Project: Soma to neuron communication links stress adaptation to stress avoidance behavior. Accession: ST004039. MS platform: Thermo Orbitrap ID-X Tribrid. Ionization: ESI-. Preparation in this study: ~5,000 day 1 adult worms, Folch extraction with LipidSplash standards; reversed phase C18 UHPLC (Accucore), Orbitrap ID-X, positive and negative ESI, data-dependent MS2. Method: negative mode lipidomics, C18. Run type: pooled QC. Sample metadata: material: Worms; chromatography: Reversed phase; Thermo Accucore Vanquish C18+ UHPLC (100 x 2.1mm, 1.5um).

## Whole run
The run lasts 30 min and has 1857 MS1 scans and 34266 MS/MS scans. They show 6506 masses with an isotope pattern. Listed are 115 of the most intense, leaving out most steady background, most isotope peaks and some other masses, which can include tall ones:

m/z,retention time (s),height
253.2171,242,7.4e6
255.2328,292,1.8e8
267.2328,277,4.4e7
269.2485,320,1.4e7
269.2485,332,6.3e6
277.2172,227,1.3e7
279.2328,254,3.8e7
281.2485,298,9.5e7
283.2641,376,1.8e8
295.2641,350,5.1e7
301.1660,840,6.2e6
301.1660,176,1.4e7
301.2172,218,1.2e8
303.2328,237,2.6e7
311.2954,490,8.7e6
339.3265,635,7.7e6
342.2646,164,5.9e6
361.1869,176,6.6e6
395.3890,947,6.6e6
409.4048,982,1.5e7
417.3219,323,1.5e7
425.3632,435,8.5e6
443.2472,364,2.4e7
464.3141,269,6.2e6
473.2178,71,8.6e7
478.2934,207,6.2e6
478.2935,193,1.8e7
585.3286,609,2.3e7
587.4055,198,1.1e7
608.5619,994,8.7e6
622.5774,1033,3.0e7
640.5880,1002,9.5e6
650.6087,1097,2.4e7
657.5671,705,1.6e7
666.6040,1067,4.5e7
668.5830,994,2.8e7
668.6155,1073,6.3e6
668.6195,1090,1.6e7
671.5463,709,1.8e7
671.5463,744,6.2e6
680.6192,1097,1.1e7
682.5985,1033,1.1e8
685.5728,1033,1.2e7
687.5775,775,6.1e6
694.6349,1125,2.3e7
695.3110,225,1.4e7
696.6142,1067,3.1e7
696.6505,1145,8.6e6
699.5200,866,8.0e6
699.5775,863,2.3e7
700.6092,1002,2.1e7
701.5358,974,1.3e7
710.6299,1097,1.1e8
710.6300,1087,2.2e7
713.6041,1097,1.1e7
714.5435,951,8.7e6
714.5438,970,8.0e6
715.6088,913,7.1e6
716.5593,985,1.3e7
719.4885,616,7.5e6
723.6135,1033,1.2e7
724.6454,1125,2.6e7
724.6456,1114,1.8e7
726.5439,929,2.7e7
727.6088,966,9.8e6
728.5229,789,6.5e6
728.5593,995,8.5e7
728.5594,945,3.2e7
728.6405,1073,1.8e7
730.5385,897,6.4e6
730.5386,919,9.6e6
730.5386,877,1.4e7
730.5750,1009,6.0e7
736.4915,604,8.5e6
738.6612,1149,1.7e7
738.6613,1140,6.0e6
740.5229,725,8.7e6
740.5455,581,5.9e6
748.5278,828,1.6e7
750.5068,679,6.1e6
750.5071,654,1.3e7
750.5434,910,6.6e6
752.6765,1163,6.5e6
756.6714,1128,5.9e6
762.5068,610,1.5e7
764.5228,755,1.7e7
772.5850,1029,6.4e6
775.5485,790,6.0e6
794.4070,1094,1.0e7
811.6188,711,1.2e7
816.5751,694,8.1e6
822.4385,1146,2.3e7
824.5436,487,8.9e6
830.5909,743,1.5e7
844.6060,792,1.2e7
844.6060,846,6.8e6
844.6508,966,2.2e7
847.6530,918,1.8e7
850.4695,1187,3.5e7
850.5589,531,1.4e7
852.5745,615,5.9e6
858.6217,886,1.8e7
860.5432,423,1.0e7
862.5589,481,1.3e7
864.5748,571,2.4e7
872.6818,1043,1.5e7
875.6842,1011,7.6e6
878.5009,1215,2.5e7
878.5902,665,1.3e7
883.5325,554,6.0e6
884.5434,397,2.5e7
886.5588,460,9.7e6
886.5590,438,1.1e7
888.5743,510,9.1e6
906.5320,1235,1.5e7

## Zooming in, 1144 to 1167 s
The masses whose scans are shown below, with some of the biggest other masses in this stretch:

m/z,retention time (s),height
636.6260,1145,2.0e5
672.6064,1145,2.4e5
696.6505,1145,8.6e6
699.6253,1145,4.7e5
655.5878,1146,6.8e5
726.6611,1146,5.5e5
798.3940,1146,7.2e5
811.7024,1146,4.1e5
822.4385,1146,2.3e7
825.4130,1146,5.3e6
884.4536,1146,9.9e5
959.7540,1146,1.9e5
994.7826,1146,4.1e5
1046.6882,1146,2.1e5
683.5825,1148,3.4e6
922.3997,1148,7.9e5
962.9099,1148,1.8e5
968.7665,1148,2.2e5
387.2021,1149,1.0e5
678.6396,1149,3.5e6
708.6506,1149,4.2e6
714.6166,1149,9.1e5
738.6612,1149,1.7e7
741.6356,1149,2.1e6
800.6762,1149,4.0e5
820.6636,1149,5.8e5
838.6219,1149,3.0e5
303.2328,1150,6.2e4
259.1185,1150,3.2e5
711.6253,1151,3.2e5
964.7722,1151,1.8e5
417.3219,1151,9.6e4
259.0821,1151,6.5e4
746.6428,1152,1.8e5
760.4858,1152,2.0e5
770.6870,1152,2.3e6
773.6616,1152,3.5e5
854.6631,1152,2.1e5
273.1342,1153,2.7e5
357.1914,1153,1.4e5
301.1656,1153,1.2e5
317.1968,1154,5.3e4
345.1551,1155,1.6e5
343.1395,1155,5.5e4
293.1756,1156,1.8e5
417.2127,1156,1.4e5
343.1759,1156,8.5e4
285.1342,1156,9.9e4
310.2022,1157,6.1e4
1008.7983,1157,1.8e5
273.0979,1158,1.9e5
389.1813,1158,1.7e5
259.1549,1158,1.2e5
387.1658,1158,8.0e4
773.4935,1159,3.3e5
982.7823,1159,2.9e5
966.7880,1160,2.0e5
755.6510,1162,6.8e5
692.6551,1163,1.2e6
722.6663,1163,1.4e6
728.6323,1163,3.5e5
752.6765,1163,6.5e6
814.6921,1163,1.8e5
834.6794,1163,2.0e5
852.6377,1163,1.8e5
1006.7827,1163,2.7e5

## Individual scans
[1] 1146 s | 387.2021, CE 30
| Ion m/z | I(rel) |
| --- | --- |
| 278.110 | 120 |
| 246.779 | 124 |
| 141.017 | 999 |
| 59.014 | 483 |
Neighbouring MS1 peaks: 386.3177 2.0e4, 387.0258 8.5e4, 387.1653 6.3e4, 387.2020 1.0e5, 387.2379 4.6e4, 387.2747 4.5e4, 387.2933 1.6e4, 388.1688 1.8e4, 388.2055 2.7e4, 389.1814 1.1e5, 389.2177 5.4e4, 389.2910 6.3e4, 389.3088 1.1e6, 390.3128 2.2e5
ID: Best ion formula, uncertain: C19H31O8-. A better scan would help confirm this. Much of the strong signal is not assigned to this ion. The spectrum may be mixed.

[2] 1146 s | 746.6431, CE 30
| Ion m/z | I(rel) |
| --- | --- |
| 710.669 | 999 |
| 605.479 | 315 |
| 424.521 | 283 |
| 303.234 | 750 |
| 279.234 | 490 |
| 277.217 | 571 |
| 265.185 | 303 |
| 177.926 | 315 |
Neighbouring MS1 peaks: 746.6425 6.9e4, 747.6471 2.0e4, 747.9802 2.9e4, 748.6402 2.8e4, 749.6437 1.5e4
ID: Likely the lipid Cer 44:0;O4 (C44H89NO5, [M+Cl]-). A better scan would help confirm this.
Peak formulas, by exact mass:
  277.217: C18H29O2-
  303.234: C20H31O2-
  710.669: C44H88NO5- loss of HCl

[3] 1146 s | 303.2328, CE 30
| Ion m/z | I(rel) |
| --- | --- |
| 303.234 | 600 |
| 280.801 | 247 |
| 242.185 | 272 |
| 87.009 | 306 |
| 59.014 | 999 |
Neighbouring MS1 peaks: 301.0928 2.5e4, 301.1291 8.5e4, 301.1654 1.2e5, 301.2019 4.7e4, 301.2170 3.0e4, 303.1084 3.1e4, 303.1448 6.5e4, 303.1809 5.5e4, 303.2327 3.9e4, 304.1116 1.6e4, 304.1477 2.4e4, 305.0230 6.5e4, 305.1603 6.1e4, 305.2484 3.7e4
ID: Best ion formula, uncertain: C20H31O2-. A better scan would help confirm this. The spectrum may be mixed.
Peak formulas, by exact mass:
  59.014: C2H3O2-
  303.234: C20H31O2- precursor

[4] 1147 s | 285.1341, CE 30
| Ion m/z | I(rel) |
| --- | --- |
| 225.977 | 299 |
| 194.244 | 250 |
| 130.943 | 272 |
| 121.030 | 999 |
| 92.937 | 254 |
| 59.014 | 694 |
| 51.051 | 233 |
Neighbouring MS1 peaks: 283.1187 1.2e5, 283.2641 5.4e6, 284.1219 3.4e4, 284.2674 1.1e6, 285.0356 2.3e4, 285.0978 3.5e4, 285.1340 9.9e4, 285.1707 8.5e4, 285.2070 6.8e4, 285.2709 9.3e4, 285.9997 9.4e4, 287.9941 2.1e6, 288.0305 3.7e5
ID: Best ion formula, uncertain: C14H21O6-. The spectrum may be mixed.
Peak formulas, by exact mass:
  59.014: C2H3O2-
  121.030: C7H5O2-

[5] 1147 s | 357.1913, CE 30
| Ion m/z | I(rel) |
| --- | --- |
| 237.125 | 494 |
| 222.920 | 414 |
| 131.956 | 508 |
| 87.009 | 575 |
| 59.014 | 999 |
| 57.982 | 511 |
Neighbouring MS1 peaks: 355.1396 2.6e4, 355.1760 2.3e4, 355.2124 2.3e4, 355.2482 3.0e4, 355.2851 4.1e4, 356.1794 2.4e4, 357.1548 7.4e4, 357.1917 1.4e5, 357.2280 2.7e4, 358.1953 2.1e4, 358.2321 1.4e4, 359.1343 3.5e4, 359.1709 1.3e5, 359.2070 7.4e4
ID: Best ion formula, uncertain: C18H29O7-. Much of the strong signal is not assigned to this ion.

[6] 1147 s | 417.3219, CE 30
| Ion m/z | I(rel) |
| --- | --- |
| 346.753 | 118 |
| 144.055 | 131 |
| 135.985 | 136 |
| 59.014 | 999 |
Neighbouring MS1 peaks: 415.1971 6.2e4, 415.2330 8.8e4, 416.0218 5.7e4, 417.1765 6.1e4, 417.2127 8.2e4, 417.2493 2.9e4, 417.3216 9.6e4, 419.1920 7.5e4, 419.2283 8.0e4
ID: Best ion formula, uncertain: C23H45O6-. The spectrum may be mixed.
Peak formulas, by exact mass:
  59.014: C2H3O2-

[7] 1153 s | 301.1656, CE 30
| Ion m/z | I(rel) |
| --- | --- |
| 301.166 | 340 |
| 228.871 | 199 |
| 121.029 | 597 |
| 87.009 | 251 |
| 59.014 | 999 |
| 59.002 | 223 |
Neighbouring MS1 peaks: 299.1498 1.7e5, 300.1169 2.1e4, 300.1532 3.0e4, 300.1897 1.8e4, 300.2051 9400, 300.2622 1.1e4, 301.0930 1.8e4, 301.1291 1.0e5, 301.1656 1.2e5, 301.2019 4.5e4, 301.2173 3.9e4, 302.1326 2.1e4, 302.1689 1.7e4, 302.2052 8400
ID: Composition C15H25O6-; not identified further.
Peak formulas, by exact mass:
  59.014: C2H3O2-
  87.009: C3H3O3-
  121.029: C7H5O2-
  301.166: C15H25O6- precursor

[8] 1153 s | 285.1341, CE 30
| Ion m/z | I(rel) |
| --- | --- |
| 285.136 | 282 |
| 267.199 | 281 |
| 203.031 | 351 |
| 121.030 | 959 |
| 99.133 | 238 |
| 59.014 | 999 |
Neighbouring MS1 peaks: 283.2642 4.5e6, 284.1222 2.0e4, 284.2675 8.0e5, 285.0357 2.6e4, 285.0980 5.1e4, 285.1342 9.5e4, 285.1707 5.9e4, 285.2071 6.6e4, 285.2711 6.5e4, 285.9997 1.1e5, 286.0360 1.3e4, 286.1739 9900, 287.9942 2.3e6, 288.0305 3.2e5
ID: Composition C14H21O6-; not identified further.
Peak formulas, by exact mass:
  59.014: C2H3O2-
  121.030: C7H5O2-
  285.136: C14H21O6- precursor

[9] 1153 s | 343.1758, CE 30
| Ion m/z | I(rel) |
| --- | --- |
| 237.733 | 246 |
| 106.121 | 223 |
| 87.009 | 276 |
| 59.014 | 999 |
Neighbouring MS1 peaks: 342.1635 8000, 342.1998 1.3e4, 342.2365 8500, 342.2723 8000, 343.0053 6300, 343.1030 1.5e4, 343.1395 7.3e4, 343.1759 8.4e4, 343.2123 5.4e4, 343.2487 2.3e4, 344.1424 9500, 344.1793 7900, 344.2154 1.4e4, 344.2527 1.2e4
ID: Composition C17H27O7-; not identified further.
Peak formulas, by exact mass:
  59.014: C2H3O2-
  87.009: C3H3O3-

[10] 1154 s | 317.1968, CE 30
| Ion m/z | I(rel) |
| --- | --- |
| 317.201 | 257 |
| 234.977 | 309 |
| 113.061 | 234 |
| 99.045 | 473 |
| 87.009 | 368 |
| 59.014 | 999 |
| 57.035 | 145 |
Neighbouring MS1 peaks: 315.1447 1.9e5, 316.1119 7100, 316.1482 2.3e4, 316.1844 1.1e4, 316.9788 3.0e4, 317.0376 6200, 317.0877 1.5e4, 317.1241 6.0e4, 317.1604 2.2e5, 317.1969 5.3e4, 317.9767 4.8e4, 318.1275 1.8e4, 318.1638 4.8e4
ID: Composition C16H29O6-; not identified further.
Peak formulas, by exact mass:
  57.035: C3H5O-
  59.014: C2H3O2-
  87.009: C3H3O3-
  99.045: C5H7O2-
  113.061: C6H9O2-

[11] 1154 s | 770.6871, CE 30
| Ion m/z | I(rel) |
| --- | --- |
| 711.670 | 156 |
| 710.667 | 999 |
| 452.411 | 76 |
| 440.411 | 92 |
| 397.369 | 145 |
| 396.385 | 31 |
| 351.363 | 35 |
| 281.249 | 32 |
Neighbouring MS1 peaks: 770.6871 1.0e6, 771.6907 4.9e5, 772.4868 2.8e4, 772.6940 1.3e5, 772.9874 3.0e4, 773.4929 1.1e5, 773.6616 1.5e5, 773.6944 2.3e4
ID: Ion C46H92NO7-, likely [M+CH3COO]- of C44H89NO5; structure open. Class: Sphingolipids.
Peak formulas, by exact mass:
  397.369: C25H49O3-
  440.411: C27H54NO3-
  452.411: C28H54NO3-
  710.667: C44H88NO5- loss of C2H4O2

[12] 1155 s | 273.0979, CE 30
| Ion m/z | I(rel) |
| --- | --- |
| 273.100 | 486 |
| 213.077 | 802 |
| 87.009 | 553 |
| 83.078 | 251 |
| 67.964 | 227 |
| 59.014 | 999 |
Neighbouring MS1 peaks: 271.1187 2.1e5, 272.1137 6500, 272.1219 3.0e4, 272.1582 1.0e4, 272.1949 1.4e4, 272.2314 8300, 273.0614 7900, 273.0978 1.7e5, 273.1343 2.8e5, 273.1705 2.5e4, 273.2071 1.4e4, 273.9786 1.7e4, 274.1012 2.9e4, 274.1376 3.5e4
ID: Composition C12H17O7-; not identified further.
Peak formulas, by exact mass:
  59.014: C2H3O2-
  87.009: C3H3O3-
  213.077: C10H13O5- loss of C2H4O2
  273.100: C12H17O7- precursor

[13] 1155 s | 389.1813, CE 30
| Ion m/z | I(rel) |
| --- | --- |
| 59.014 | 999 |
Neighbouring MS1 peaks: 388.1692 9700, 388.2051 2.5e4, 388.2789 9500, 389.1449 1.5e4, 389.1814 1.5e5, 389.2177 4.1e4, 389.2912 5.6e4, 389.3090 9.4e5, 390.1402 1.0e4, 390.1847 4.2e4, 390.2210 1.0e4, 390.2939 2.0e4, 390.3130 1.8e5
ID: Best ion formula, uncertain: C18H29O9-. The spectrum may be mixed.
Peak formulas, by exact mass:
  59.014: C2H3O2-

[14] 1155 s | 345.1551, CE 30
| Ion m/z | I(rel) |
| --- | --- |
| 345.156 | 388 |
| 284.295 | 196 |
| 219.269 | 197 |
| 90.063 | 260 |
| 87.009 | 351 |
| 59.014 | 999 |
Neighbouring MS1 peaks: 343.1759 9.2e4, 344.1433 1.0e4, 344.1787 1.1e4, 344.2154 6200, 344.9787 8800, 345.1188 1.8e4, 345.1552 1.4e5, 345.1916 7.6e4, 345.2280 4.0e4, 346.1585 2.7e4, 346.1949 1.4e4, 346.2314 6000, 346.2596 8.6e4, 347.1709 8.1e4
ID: Best ion formula, uncertain: C16H25O8-. The spectrum may be mixed.
Peak formulas, by exact mass:
  59.014: C2H3O2-
  87.009: C3H3O3-
  345.156: C16H25O8- precursor

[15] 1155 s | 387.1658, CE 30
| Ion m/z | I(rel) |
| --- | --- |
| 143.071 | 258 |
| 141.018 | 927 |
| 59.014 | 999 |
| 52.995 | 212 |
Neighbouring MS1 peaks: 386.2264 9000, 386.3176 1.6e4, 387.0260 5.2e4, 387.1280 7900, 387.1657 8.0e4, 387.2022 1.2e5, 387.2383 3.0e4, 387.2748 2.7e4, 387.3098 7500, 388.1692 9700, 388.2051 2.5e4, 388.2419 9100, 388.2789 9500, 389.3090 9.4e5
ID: Best ion formula, uncertain: C18H27O9-. A better scan would help confirm this. The spectrum may be mixed.
Peak formulas, by exact mass:
  59.014: C2H3O2-
  143.071: C7H11O3-

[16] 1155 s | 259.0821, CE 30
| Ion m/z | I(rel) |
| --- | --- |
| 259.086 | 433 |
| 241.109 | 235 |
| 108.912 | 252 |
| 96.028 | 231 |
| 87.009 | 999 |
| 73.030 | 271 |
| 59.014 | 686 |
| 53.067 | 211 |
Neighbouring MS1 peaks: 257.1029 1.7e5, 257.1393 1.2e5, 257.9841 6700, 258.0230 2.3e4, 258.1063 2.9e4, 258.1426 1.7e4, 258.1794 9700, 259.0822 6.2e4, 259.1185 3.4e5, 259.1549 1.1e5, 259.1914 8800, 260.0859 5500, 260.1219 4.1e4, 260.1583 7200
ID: Composition C11H15O7-; not identified further.
Peak formulas, by exact mass:
  59.014: C2H3O2-
  73.030: C3H5O2-
  87.009: C3H3O3-

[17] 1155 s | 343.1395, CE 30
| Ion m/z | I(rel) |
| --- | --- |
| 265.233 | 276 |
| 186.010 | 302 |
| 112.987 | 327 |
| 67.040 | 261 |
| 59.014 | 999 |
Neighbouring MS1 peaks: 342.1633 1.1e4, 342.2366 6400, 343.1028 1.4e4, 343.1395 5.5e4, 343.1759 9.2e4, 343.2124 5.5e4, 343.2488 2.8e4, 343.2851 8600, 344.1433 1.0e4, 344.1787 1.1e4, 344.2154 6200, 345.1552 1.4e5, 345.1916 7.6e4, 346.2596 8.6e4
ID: Best ion formula, uncertain: C16H23O8-. A better scan would help confirm this. The spectrum may be mixed.

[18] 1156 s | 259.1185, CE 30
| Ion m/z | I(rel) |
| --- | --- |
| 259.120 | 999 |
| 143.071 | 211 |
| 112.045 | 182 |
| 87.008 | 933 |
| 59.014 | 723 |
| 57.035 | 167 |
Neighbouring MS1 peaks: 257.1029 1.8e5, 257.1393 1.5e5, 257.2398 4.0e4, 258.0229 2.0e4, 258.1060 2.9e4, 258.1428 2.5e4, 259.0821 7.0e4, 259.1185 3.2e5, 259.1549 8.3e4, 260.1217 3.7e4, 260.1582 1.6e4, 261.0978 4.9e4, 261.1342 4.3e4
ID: Composition C12H19O6-; not identified further.
Peak formulas, by exact mass:
  57.035: C3H5O-
  59.014: C2H3O2-
  87.008: C3H3O3-
  143.071: C7H11O3-
  259.120: C12H19O6- precursor

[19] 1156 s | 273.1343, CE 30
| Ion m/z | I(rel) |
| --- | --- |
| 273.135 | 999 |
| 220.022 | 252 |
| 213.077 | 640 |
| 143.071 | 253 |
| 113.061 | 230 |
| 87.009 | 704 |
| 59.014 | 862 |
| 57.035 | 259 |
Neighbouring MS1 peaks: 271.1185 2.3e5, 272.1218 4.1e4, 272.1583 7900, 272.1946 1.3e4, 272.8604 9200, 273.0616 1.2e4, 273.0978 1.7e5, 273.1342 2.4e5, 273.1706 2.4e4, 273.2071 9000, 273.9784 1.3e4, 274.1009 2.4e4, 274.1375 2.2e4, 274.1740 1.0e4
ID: Composition C13H21O6-; not identified further.
Peak formulas, by exact mass:
  57.035: C3H5O-
  59.014: C2H3O2-
  87.009: C3H3O3-
  113.061: C6H9O2-
  143.071: C7H11O3-
  213.077: C10H13O5- loss of C3H8O
  273.135: C13H21O6- precursor

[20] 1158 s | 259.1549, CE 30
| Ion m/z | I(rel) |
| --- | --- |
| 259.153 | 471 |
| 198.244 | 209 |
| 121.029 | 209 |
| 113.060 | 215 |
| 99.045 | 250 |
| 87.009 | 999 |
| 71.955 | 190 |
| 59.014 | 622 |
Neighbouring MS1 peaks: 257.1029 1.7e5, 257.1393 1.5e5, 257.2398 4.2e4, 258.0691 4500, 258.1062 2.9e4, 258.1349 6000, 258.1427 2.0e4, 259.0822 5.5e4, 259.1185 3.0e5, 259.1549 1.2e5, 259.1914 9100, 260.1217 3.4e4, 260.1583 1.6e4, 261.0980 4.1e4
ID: Composition C13H23O5-; not identified further.
Peak formulas, by exact mass:
  59.014: C2H3O2-
  87.009: C3H3O3-
  99.045: C5H7O2-
  113.060: C6H9O2-
  121.029: C7H5O2-
  259.153: C13H23O5- precursor

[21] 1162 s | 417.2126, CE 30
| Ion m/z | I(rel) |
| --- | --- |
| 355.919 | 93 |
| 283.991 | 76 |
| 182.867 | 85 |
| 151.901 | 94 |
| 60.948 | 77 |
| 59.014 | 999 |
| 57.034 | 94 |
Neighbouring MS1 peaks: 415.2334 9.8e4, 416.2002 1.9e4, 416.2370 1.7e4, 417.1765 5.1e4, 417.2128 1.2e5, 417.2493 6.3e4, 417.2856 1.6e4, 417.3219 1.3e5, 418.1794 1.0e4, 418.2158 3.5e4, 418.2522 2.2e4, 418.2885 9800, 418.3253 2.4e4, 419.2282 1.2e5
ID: Composition C20H33O9-; not identified further. A better scan would help confirm this. The spectrum may be mixed.
Peak formulas, by exact mass:
  57.034: C3H5O-
  59.014: C2H3O2-

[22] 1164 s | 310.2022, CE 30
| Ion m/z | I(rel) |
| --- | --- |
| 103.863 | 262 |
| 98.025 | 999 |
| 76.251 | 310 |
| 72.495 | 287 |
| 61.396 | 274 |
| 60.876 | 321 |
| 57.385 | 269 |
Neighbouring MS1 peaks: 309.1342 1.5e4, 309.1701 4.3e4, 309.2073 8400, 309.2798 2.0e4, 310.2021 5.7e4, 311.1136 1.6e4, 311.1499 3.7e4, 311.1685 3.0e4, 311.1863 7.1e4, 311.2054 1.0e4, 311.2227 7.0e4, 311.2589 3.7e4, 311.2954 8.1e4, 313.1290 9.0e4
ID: Best ion formula, uncertain: C17H28NO4-. A better scan would help confirm this. Much of the strong signal is not assigned to this ion.

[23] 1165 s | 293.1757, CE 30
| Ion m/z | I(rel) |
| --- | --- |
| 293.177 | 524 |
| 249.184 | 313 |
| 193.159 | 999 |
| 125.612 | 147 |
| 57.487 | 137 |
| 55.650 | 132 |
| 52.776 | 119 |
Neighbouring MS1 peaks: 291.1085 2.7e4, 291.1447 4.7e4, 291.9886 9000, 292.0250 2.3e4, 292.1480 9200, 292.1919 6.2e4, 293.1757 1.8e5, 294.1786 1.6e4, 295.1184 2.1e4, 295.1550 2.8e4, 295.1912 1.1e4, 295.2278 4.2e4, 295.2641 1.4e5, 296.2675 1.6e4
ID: Ion C17H25O4-, likely [M-H]- of C17H26O4; structure open. A better scan would help confirm this.
Peak formulas, by exact mass:
  193.159: C13H21O-
  293.177: C17H25O4- precursor

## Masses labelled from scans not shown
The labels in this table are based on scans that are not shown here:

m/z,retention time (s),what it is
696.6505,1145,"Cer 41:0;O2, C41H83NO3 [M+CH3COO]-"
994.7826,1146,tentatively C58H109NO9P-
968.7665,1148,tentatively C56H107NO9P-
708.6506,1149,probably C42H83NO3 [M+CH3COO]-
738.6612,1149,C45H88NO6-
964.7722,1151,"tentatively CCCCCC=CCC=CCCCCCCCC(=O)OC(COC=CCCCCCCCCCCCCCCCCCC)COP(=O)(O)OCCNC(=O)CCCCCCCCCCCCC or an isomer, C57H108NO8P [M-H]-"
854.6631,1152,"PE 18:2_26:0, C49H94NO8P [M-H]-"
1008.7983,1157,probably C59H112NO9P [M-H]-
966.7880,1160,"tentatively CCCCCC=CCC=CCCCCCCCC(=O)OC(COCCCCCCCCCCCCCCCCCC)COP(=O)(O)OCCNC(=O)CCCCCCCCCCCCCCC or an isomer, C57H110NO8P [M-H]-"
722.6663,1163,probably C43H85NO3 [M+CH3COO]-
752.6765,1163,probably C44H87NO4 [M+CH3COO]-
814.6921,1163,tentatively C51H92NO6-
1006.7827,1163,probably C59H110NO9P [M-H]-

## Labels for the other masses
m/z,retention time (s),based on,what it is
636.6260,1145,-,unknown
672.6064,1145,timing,probably [M+Cl]- of the molecule that gives 696.6505 (Cer 41:0;O2)
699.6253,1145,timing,probably [M+NO3]- of the molecule that gives 696.6505 (Cer 41:0;O2)
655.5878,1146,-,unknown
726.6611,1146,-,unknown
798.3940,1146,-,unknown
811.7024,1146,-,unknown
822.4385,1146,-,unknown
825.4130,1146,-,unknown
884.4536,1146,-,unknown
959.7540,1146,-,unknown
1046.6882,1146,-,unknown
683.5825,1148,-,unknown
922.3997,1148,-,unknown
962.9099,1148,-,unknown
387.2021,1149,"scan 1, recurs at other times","tentatively C19H31O8- (the spectrum may be mixed) (perhaps background, or a peak's tail)"
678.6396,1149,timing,probably [M-H]- of the molecule that gives 738.6612 (C43H85NO4)
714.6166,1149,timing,probably [M+Cl]- of the molecule that gives 738.6612 (C43H85NO4)
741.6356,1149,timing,probably [M+NO3]- of the molecule that gives 738.6612 (C43H85NO4)
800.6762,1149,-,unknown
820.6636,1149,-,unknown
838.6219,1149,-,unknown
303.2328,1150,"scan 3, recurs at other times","tentatively C20H31O2- (the spectrum may be mixed) (perhaps background, or a peak's tail)"
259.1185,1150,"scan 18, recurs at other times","C12H19O6- (perhaps background, or a peak's tail)"
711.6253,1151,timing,probably [M+NO3]- of the molecule that gives 708.6506 (C42H83NO3)
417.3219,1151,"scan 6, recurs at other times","tentatively C23H45O6- (the spectrum may be mixed) (perhaps background, or a peak's tail)"
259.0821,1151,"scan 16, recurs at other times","C11H15O7- (perhaps background, or a peak's tail)"
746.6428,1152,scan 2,"likely Cer 44:0;O4, C44H89NO5 [M+Cl]-"
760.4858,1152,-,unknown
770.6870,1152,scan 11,probably C44H89NO5 [M+CH3COO]-
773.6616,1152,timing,probably [M+NO3]- of the molecule that gives 746.6428 (likely Cer 44:0;O4)
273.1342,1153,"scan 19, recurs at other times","C13H21O6- (perhaps background, or a peak's tail)"
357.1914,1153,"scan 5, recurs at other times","tentatively C18H29O7- (the spectrum may be mixed) (perhaps background, or a peak's tail)"
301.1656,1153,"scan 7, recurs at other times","C15H25O6- (perhaps background, or a peak's tail)"
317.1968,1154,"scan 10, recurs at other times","C16H29O6- (perhaps background, or a peak's tail)"
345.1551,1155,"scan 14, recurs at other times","tentatively C16H25O8- (the spectrum may be mixed) (perhaps background, or a peak's tail)"
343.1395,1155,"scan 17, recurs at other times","tentatively C16H23O8- (the spectrum may be mixed) (perhaps background, or a peak's tail)"
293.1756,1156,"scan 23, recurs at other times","probably C17H26O4 [M-H]- (perhaps background, or a peak's tail)"
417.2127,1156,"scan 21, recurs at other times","probably C20H33O9- (the spectrum may be mixed) (perhaps background, or a peak's tail)"
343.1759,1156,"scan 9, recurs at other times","C17H27O7- (perhaps background, or a peak's tail)"
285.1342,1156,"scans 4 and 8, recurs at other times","tentatively C14H21O6- (the spectrum may be mixed) (perhaps background, or a peak's tail)"
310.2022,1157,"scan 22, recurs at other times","tentatively C17H28NO4- (the spectrum may be mixed) (perhaps background, or a peak's tail)"
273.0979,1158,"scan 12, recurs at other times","C12H17O7- (perhaps background, or a peak's tail)"
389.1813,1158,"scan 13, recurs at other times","tentatively C18H29O9- (the spectrum may be mixed) (perhaps background, or a peak's tail)"
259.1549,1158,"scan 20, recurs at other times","C13H23O5- (perhaps background, or a peak's tail)"
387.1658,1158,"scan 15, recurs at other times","tentatively C18H27O9- (the spectrum may be mixed) (perhaps background, or a peak's tail)"
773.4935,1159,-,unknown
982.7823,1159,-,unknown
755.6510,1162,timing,probably [M+NO3]- of the molecule that gives 752.6765 (C44H87NO4)
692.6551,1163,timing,probably [M-H]- of the molecule that gives 752.6765 (C44H87NO4)
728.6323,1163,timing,probably [M+Cl]- of the molecule that gives 752.6765 (C44H87NO4)
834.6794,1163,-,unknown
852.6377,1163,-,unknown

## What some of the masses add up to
- At 1145 s, 3 masses probably come from one molecule, Cer 41:0;O2 (C41H83NO3): 696.6505 [M+CH3COO]-, 672.6064 [M+Cl]- and 699.6253 [M+NO3]-.
- At 1149 s, 2 masses probably come from one molecule, C42H83NO3: 708.6506 [M+CH3COO]- and 711.6253 [M+NO3]-.
- At 1149 s, 4 masses probably come from one molecule, C43H85NO4: 738.6612 [M+CH3COO]-, 678.6396 [M-H]-, 714.6166 [M+Cl]- and 741.6356 [M+NO3]-.
- At 1152 s, 2 masses probably come from one molecule, likely Cer 44:0;O4 (C44H89NO5): 746.6428 [M+Cl]- and 773.6616 [M+NO3]-.
- At 1163 s, 4 masses probably come from one molecule, C44H87NO4: 752.6765 [M+CH3COO]-, 692.6551 [M-H]-, 728.6323 [M+Cl]- and 755.6510 [M+NO3]-.